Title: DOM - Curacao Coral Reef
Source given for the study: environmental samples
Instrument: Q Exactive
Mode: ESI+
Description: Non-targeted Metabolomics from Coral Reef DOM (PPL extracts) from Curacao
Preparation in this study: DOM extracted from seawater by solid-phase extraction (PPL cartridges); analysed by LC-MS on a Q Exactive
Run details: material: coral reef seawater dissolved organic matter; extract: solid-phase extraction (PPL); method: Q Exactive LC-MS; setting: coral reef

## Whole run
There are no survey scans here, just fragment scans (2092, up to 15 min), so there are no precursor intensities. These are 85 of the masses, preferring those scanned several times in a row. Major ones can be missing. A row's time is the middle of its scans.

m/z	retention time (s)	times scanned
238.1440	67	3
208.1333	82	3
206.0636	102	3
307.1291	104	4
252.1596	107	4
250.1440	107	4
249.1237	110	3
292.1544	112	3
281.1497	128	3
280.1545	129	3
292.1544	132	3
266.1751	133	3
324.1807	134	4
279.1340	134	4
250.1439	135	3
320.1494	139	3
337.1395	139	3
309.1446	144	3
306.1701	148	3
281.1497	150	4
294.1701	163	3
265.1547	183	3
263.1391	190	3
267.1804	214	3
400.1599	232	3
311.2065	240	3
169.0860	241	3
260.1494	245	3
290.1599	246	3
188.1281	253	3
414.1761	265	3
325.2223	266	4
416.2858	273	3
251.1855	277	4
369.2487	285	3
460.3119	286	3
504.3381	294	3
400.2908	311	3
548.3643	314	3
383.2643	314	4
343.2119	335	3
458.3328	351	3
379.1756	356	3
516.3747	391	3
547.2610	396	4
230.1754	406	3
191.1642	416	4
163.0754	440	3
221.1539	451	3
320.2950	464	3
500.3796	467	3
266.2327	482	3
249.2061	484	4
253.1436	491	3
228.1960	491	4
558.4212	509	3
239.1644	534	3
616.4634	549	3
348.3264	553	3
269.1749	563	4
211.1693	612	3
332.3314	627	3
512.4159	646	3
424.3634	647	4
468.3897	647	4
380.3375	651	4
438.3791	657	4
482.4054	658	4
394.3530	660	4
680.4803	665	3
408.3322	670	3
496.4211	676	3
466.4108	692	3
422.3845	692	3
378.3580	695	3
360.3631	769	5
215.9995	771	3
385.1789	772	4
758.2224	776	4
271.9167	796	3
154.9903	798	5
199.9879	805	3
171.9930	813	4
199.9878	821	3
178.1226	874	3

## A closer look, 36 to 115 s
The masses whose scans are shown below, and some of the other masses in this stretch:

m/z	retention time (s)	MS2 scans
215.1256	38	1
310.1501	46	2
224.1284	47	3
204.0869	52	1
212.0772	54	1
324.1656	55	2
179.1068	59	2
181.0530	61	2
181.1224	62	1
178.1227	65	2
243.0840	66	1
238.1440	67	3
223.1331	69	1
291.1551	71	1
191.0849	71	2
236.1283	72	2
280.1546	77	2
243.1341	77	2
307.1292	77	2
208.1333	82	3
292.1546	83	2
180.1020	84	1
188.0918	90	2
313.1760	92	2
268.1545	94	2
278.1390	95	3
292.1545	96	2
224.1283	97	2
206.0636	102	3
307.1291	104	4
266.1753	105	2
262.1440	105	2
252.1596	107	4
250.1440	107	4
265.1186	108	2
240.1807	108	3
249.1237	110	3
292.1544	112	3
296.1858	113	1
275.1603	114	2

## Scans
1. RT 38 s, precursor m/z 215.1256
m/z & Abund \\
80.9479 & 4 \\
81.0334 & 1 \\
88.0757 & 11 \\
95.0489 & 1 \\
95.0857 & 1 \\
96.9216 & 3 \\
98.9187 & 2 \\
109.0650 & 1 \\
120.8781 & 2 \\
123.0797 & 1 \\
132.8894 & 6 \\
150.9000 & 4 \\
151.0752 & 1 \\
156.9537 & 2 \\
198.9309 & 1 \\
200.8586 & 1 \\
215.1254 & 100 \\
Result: Fragments with one fitting formula: 95.0489 C6H7O+.

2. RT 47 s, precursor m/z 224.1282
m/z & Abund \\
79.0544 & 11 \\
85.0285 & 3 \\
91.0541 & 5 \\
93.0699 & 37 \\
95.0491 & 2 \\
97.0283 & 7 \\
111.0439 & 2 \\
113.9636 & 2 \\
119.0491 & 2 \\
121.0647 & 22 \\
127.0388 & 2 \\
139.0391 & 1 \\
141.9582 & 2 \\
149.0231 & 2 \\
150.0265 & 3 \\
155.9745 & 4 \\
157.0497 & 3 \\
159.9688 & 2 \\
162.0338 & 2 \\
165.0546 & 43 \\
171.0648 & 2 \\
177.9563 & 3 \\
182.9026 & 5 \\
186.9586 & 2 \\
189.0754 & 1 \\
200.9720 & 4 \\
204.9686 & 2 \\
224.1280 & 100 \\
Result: Composition C12H18NO3+; not identified further. (p = 0.99).
Peak formulas, by exact mass: m/z 79.0544 C6H7+ | m/z 85.0285 C4H5O2+ | m/z 91.0541 C7H7+ | m/z 93.0699 C7H9+ | m/z 95.0491 C6H7O+ | m/z 97.0283 C5H5O2+ | m/z 111.0439 C6H7O2+ | m/z 119.0491 C8H7O+ | m/z 121.0647 C8H9O+ | m/z 127.0388 C6H7O3+ (C6H11N lost) | m/z 165.0546 C9H9O3+ (C3H9N lost) | m/z 224.1280 C12H18NO3+ (precursor)

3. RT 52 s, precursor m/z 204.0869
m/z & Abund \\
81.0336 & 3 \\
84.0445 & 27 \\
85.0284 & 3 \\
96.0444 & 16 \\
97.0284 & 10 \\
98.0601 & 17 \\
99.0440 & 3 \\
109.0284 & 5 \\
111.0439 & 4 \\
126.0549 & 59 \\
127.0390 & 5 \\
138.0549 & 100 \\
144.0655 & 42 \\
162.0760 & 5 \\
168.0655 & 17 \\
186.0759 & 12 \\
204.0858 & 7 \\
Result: Composition C8H14NO5+; not identified further. Possibly formed in the source. (p = 1.00).
Peak formulas, by exact mass: m/z 84.0445 C4H6NO+ | m/z 96.0444 C5H6NO+ | m/z 97.0284 C5H5O2+ | m/z 98.0601 C5H8NO+ | m/z 109.0284 C6H5O2+ | m/z 126.0549 C6H8NO2+ (C2H6O3 lost) | m/z 127.0390 C6H7O3+ (C2H7NO2 lost) | m/z 138.0549 C7H8NO2+ | m/z 144.0655 C6H10NO3+ (C2H4O2 lost) | m/z 162.0760 C6H12NO4+ (C2H2O lost) | m/z 168.0655 C8H10NO3+ (2 H2O lost) | m/z 186.0759 C8H12NO4+ (H2O lost) | m/z 204.0858 C8H14NO5+ (precursor)

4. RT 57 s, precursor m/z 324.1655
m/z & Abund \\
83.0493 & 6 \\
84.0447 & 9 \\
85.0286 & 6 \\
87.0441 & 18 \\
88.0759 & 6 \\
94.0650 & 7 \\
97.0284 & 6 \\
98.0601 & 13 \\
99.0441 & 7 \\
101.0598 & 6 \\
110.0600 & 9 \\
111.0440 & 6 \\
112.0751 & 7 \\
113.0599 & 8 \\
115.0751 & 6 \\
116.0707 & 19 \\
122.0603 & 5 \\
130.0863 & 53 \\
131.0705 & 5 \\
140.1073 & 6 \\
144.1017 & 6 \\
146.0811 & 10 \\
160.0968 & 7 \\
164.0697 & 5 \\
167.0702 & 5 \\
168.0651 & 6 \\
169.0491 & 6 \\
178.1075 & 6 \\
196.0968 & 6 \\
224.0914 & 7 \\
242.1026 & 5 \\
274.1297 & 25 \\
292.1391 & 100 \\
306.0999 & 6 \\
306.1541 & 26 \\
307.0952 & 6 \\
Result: Composition C13H26NO8+; not identified further. (p = 1.00). Class: Organooxygen compounds.
Peak formulas, by exact mass: m/z 83.0493 C5H7O+ | m/z 84.0447 C4H6NO+ | m/z 85.0286 C4H5O2+ | m/z 87.0441 C4H7O2+ | m/z 88.0759 C4H10NO+ | m/z 94.0650 C6H8N+ | m/z 97.0284 C5H5O2+ | m/z 98.0601 C5H8NO+ | m/z 99.0441 C5H7O2+ | m/z 101.0598 C5H9O2+ | m/z 110.0600 C6H8NO+ | m/z 111.0440 C6H7O2+ | m/z 112.0751 C6H10NO+ | m/z 113.0599 C6H9O2+ | m/z 115.0751 C6H11O2+ | m/z 116.0707 C5H10NO2+ | m/z 122.0603 C7H8NO+ | m/z 130.0863 C6H12NO2+ | m/z 131.0705 C6H11O3+ | m/z 140.1073 C8H14NO+ | m/z 144.1017 C7H14NO2+ | m/z 146.0811 C6H12NO3+ | m/z 160.0968 C7H14NO3+ | m/z 164.0697 C9H10NO2+ | m/z 167.0702 C9H11O3+ | m/z 168.0651 C8H10NO3+ | m/z 169.0491 C8H9O4+ | m/z 178.1075 C7H16NO4+ | m/z 196.0968 C10H14NO3+ | m/z 224.0914 C11H14NO4+ | m/z 242.1026 C11H16NO5+ | m/z 292.1391 C12H22NO7+ (CH4O lost) | m/z 306.1541 C13H24NO7+ (H2O lost)

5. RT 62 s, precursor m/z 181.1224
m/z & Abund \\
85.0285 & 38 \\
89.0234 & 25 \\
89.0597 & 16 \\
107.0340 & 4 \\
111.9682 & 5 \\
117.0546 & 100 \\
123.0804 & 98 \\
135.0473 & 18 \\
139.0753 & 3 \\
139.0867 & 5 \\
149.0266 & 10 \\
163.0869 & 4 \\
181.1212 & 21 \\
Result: Composition C11H17O2+; not identified further. (p = 0.93).
Peak formulas, by exact mass: m/z 85.0285 C4H5O2+ (C7H12 lost) | m/z 123.0804 C8H11O+ (C3H6O lost) | m/z 181.1212 C11H17O2+ (precursor)

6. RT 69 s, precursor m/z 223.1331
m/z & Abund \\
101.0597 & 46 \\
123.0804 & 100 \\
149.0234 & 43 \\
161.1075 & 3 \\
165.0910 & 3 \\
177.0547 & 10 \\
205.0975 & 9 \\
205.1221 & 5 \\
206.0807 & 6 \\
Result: Ion formula probably C13H19O3+. This ion alone may not settle the call. (p = 0.77).
Peak formulas, by exact mass: m/z 101.0597 C5H9O2+ | m/z 123.0804 C8H11O+ | m/z 205.1221 C13H17O2+ (H2O lost)

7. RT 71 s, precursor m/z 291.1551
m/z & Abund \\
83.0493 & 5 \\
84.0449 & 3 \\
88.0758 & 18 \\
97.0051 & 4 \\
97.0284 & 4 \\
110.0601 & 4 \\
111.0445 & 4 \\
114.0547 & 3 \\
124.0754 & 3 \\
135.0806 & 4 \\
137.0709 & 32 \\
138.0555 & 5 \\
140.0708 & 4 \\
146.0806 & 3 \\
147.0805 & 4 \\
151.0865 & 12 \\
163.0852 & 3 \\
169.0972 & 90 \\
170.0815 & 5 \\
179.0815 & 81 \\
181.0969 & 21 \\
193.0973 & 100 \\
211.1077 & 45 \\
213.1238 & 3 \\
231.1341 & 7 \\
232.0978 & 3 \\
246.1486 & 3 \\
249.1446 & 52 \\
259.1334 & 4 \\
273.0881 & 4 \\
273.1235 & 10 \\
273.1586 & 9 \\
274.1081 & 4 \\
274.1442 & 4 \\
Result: Likely formula C12H22N2O6 ([M+H]+, ion C12H23N2O6+). (p = 0.95).
Peak formulas, by exact mass: m/z 83.0493 C5H7O+ | m/z 88.0758 C4H10NO+ | m/z 110.0601 C6H8NO+ | m/z 111.0445 C6H7O2+ | m/z 137.0709 C7H9N2O+ | m/z 138.0555 C7H8NO2+ | m/z 151.0865 C8H11N2O+ | m/z 169.0972 C8H13N2O2+ | m/z 170.0815 C8H12NO3+ | m/z 179.0815 C9H11N2O2+ | m/z 181.0969 C9H13N2O2+ | m/z 193.0973 C10H13N2O2+ | m/z 211.1077 C10H15N2O3+ | m/z 231.1341 C10H19N2O4+ (C2H4O2 lost) | m/z 249.1446 C10H21N2O5+ (C2H2O lost)

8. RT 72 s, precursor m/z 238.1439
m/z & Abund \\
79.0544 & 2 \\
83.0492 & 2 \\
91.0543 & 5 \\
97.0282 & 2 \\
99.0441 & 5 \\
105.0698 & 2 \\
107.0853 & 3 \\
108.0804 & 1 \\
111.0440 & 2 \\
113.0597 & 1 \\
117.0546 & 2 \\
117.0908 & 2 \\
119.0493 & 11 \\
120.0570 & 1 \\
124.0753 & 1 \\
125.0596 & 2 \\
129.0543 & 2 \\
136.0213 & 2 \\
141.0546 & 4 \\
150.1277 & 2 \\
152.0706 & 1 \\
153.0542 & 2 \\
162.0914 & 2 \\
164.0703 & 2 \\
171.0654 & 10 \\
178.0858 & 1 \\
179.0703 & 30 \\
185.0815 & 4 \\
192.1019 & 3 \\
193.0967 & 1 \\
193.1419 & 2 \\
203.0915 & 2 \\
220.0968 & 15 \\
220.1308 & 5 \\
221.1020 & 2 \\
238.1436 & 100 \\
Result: Composition C13H20NO3+; not identified further. (p = 1.00).
Peak formulas, by exact mass: m/z 79.0544 C6H7+ | m/z 83.0492 C5H7O+ | m/z 91.0543 C7H7+ | m/z 97.0282 C5H5O2+ | m/z 99.0441 C5H7O2+ | m/z 105.0698 C8H9+ | m/z 107.0853 C8H11+ | m/z 111.0440 C6H7O2+ | m/z 113.0597 C6H9O2+ | m/z 117.0546 C5H9O3+ | m/z 117.0908 C6H13O2+ | m/z 119.0493 C8H7O+ | m/z 124.0753 C7H10NO+ | m/z 125.0596 C7H9O2+ | m/z 129.0543 C6H9O3+ | m/z 141.0546 C7H9O3+ (C6H11N lost) | m/z 150.1277 C10H16N+ (C3H4O3 lost) | m/z 152.0706 C8H10NO2+ (C5H10O lost) | m/z 153.0542 C8H9O3+ (C5H11N lost) | m/z 162.0914 C10H12NO+ (C3H8O2 lost) | m/z 164.0703 C9H10NO2+ (C4H10O lost) | m/z 178.0858 C10H12NO2+ (C3H8O lost) | m/z 179.0703 C10H11O3+ (C3H9N lost) | m/z 192.1019 C11H14NO2+ (C2H6O lost) | m/z 238.1436 C13H20NO3+ (precursor)

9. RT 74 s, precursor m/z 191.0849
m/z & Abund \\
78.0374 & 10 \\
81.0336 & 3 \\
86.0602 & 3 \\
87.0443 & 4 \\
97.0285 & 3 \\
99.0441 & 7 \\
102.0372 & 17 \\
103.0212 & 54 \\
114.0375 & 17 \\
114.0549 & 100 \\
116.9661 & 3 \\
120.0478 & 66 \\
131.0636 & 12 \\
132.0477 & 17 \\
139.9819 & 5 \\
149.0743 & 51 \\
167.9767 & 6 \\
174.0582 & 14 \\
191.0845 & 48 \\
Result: Likely formula C7H14N2O2S ([M+H]+, ion C7H15N2O2S+). (p = 0.89).
Peak formulas, by exact mass: m/z 78.0374 C2H8NS+ | m/z 87.0443 C4H7O2+ | m/z 99.0441 C5H7O2+ (C2H8N2S lost) | m/z 102.0372 C4H8NS+ (C3H7NO2 lost) | m/z 103.0212 C4H7OS+ (C3H8N2O lost) | m/z 114.0375 C5H8NS+ (C2H7NO2 lost) | m/z 114.0549 C5H8NO2+ (C2H7NS lost) | m/z 120.0478 C4H10NOS+ (C3H5NO lost) | m/z 131.0636 C5H11N2S+ (C2H4O2 lost) | m/z 132.0477 C5H10NOS+ (C2H5NO lost) | m/z 149.0743 C5H13N2OS+ (C2H2O lost) | m/z 174.0582 C7H12NO2S+ (NH3 lost) | m/z 191.0845 C7H15N2O2S+ (precursor)
Possible structures for C7H14N2O2S [M+H]+ (probability): S-[2-(3-aminopropanoylamino)ethyl] ethanethioate, CC(=O)SCCNC(=O)CCN: 38% | CC(=O)NCCC(=O)SCCN (in silico): 4% | none of these: 58%

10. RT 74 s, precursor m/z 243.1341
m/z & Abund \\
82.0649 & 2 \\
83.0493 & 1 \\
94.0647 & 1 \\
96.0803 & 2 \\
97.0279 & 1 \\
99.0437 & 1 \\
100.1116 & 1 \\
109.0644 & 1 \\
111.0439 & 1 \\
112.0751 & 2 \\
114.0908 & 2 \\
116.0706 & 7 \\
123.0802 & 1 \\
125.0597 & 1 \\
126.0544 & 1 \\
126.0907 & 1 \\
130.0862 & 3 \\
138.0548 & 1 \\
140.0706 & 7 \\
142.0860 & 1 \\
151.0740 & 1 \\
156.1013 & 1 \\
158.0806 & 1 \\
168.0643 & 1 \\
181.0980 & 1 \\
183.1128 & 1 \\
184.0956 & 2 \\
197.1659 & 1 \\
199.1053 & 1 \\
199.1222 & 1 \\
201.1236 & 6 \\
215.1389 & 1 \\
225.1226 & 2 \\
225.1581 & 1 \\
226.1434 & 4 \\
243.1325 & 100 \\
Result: Composition C11H19N2O4+; not identified further. (p = 1.00). Class: Carboxylic acids and derivatives.
Peak formulas, by exact mass: m/z 82.0649 C5H8N+ | m/z 83.0493 C5H7O+ | m/z 94.0647 C6H8N+ | m/z 96.0803 C6H10N+ | m/z 97.0279 C5H5O2+ | m/z 99.0437 C5H7O2+ | m/z 100.1116 C6H14N+ | m/z 109.0644 C7H9O+ | m/z 111.0439 C6H7O2+ | m/z 112.0751 C6H10NO+ | m/z 114.0908 C6H12NO+ | m/z 116.0706 C5H10NO2+ | m/z 123.0802 C8H11O+ | m/z 125.0597 C7H9O2+ | m/z 126.0544 C6H8NO2+ | m/z 126.0907 C7H12NO+ | m/z 130.0862 C6H12NO2+ | m/z 138.0548 C7H8NO2+ | m/z 140.0706 C7H10NO2+ | m/z 142.0860 C7H12NO2+ | m/z 156.1013 C8H14NO2+ (C3H5NO2 lost) | m/z 158.0806 C7H12NO3+ (C4H7NO lost) | m/z 181.0980 C9H13N2O2+ (C2H6O2 lost) | m/z 183.1128 C9H15N2O2+ (C2H4O2 lost) | m/z 201.1236 C9H17N2O3+ (C2H2O lost) | m/z 215.1389 C10H19N2O3+ (CO lost) | m/z 225.1226 C11H17N2O3+ (H2O lost) | m/z 243.1325 C11H19N2O4+ (precursor)

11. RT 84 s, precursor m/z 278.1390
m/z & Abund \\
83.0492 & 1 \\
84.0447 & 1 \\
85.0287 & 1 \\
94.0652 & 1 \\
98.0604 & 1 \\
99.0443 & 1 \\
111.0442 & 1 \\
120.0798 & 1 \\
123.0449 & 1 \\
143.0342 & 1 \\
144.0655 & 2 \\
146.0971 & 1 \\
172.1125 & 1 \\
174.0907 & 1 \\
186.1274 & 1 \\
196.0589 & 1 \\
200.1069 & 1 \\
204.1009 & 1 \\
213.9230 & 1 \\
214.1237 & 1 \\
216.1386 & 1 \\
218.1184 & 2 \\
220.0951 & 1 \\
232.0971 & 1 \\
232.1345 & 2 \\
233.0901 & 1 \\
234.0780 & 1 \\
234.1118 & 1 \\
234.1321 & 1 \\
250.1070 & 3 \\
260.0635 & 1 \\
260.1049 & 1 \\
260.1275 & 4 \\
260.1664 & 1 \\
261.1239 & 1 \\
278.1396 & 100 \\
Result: Composition C15H20NO4+; not identified further. (p = 0.99).
Peak formulas, by exact mass: m/z 83.0492 C5H7O+ | m/z 84.0447 C4H6NO+ | m/z 85.0287 C4H5O2+ | m/z 94.0652 C6H8N+ | m/z 98.0604 C5H8NO+ | m/z 99.0443 C5H7O2+ | m/z 111.0442 C6H7O2+ | m/z 120.0798 C8H10N+ | m/z 123.0449 C7H7O2+ | m/z 143.0342 C6H7O4+ | m/z 144.0655 C6H10NO3+ | m/z 146.0971 C10H12N+ | m/z 172.1125 C12H14N+ | m/z 174.0907 C11H12NO+ | m/z 186.1274 C13H16N+ (C2H4O4 lost) | m/z 200.1069 C13H14NO+ (C2H6O3 lost) | m/z 204.1009 C12H14NO2+ (C3H6O2 lost) | m/z 216.1386 C14H18NO+ (CH2O3 lost) | m/z 218.1184 C13H16NO2+ (C2H4O2 lost) | m/z 232.0971 C13H14NO3+ (C2H6O lost) | m/z 234.1118 C13H16NO3+ (C2H4O lost) | m/z 250.1070 C13H16NO4+ (C2H4 lost) | m/z 260.1049 C15H16O4+• | m/z 260.1275 C15H18NO3+ (H2O lost) | m/z 278.1396 C15H20NO4+ (precursor)

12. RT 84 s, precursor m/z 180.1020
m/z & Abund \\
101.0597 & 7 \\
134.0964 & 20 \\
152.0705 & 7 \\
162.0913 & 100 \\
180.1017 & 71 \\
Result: Composition C10H14NO2+; not identified further. (p = 1.00).
Peak formulas, by exact mass: m/z 101.0597 C5H9O2+ (C5H5N lost) | m/z 134.0964 C9H12N+ (CH2O2 lost) | m/z 152.0705 C8H10NO2+ (C2H4 lost) | m/z 162.0913 C10H12NO+ (H2O lost) | m/z 180.1017 C10H14NO2+ (precursor)

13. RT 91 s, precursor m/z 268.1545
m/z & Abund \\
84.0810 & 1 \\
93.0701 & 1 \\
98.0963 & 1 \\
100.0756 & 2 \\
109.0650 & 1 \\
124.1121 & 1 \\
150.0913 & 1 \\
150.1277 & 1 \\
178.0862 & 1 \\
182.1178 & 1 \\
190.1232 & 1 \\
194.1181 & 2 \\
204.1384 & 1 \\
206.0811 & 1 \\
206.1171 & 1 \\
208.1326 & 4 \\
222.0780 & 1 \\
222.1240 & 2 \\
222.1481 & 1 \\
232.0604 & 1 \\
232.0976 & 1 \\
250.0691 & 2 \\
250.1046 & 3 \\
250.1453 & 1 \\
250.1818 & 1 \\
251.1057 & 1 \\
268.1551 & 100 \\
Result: Composition C14H22NO4+; not identified further. (p = 0.98).
Peak formulas, by exact mass: m/z 84.0810 C5H10N+ | m/z 93.0701 C7H9+ | m/z 98.0963 C6H12N+ | m/z 100.0756 C5H10NO+ | m/z 109.0650 C7H9O+ | m/z 124.1121 C8H14N+ | m/z 150.0913 C9H12NO+ | m/z 150.1277 C10H16N+ | m/z 178.0862 C10H12NO2+ (C4H10O2 lost) | m/z 182.1178 C10H16NO2+ (C4H6O2 lost) | m/z 190.1232 C12H16NO+ (C2H6O3 lost) | m/z 194.1181 C11H16NO2+ (C3H6O2 lost) | m/z 204.1384 C13H18NO+ (CH2O2 + H2O lost) | m/z 206.0811 C11H12NO3+ | m/z 206.1171 C12H16NO2+ (C2H6O2 lost) | m/z 208.1326 C12H18NO2+ (C2H4O2 lost) | m/z 222.1240 C13H18O3+• | m/z 222.1481 C13H20NO2+ (CH2O2 lost) | m/z 268.1551 C14H22NO4+ (precursor)

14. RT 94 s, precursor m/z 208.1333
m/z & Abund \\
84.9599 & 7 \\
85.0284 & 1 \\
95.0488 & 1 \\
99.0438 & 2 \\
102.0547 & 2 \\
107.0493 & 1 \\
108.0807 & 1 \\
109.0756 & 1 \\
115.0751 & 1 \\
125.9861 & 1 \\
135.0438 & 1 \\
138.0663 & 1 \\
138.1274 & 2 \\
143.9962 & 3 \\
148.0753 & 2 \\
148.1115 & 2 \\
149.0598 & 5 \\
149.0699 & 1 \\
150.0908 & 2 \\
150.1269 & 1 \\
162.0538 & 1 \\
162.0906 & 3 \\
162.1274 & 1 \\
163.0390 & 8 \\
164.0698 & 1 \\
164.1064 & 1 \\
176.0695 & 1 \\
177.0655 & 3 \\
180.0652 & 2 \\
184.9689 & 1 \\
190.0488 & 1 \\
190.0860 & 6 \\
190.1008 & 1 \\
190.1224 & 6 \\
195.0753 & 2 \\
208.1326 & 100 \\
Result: Ion formula probably C12H18NO2+. Possibly formed in the source.

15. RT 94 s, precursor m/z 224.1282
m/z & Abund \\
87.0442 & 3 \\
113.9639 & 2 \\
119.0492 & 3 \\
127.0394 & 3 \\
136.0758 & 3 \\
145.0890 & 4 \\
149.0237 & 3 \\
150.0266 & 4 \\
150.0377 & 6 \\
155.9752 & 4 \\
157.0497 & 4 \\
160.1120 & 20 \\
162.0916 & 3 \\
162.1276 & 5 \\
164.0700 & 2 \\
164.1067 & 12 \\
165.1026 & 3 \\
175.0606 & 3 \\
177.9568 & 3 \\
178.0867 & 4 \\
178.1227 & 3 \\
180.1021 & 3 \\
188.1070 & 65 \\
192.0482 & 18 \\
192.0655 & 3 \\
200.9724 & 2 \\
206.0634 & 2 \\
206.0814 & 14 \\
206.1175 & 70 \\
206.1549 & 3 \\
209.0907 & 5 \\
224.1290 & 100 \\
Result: Composition C12H18NO3+; not identified further. (p = 1.00).
Peak formulas, by exact mass: m/z 136.0758 C8H10NO+ (C4H8O2 lost) | m/z 160.1120 C11H14N+ (CH2O2 + H2O lost) | m/z 162.1276 C11H16N+ (CH2O3 lost) | m/z 164.1067 C10H14NO+ (C2H4O2 lost) | m/z 178.0867 C10H12NO2+ (C2H6O lost) | m/z 178.1227 C11H16NO+ (CH2O2 lost) | m/z 180.1021 C10H14NO2+ (C2H4O lost) | m/z 188.1070 C12H14NO+ (2 H2O lost) | m/z 206.1175 C12H16NO2+ (H2O lost) | m/z 224.1290 C12H18NO3+ (precursor)

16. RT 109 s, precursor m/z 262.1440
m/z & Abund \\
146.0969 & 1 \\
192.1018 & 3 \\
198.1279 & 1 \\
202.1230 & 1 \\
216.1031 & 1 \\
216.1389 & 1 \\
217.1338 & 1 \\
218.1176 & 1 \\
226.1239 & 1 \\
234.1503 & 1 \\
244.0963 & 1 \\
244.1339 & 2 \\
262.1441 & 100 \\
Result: Composition C15H20NO3+; not identified further. (p = 1.00).
Peak formulas, by exact mass: m/z 146.0969 C10H12N+ | m/z 192.1018 C11H14NO2+ (C4H6O lost) | m/z 198.1279 C14H16N+ (CH2O2 + H2O lost) | m/z 202.1230 C13H16NO+ (C2H4O2 lost) | m/z 216.1389 C14H18NO+ (CH2O2 lost) | m/z 218.1176 C13H16NO2+ (C2H4O lost) | m/z 244.1339 C15H18NO2+ (H2O lost) | m/z 262.1441 C15H20NO3+ (precursor)

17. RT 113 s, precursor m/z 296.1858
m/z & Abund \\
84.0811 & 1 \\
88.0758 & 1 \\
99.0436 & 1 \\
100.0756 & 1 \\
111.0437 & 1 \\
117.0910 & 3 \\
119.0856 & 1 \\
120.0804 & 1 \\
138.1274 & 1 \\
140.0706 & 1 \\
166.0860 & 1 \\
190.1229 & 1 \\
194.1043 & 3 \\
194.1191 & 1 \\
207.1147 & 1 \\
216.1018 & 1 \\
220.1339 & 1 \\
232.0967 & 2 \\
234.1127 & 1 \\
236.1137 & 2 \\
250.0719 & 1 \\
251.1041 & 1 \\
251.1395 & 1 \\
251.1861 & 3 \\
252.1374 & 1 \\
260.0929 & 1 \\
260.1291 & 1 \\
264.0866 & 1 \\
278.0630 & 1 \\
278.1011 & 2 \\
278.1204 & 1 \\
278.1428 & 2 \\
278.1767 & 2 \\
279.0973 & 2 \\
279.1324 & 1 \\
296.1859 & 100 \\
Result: Ion formula probably C16H26NO4+.

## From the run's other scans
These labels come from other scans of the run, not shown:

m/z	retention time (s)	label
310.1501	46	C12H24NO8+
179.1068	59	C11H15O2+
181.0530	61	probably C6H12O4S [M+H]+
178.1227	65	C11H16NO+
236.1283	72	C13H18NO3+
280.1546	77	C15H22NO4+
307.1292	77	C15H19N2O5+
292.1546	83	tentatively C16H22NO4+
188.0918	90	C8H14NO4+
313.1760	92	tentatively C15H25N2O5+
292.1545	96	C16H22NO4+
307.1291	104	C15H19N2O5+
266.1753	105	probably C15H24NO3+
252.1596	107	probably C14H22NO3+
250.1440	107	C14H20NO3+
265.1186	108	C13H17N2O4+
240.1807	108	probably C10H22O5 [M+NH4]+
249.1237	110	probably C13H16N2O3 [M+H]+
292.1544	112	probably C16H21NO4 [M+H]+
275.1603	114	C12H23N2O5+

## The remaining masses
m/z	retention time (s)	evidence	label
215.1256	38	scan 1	not assigned
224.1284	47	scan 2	C12H18NO3+
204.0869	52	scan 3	C8H14NO5+
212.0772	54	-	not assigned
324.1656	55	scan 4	C13H26NO8+
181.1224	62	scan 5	C11H17O2+
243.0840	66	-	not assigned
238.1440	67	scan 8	C13H20NO3+
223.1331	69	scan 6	tentatively C13H19O3+
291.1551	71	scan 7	probably C12H22N2O6 [M+H]+
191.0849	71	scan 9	probably C7H14N2O2S [M+H]+
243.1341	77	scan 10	C11H19N2O4+
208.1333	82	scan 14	tentatively C12H18NO2+
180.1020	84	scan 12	C10H14NO2+
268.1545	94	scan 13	C14H22NO4+
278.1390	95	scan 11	C15H20NO4+
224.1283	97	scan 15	C12H18NO3+
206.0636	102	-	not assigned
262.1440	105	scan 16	C15H20NO3+
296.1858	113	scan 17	tentatively C16H26NO4+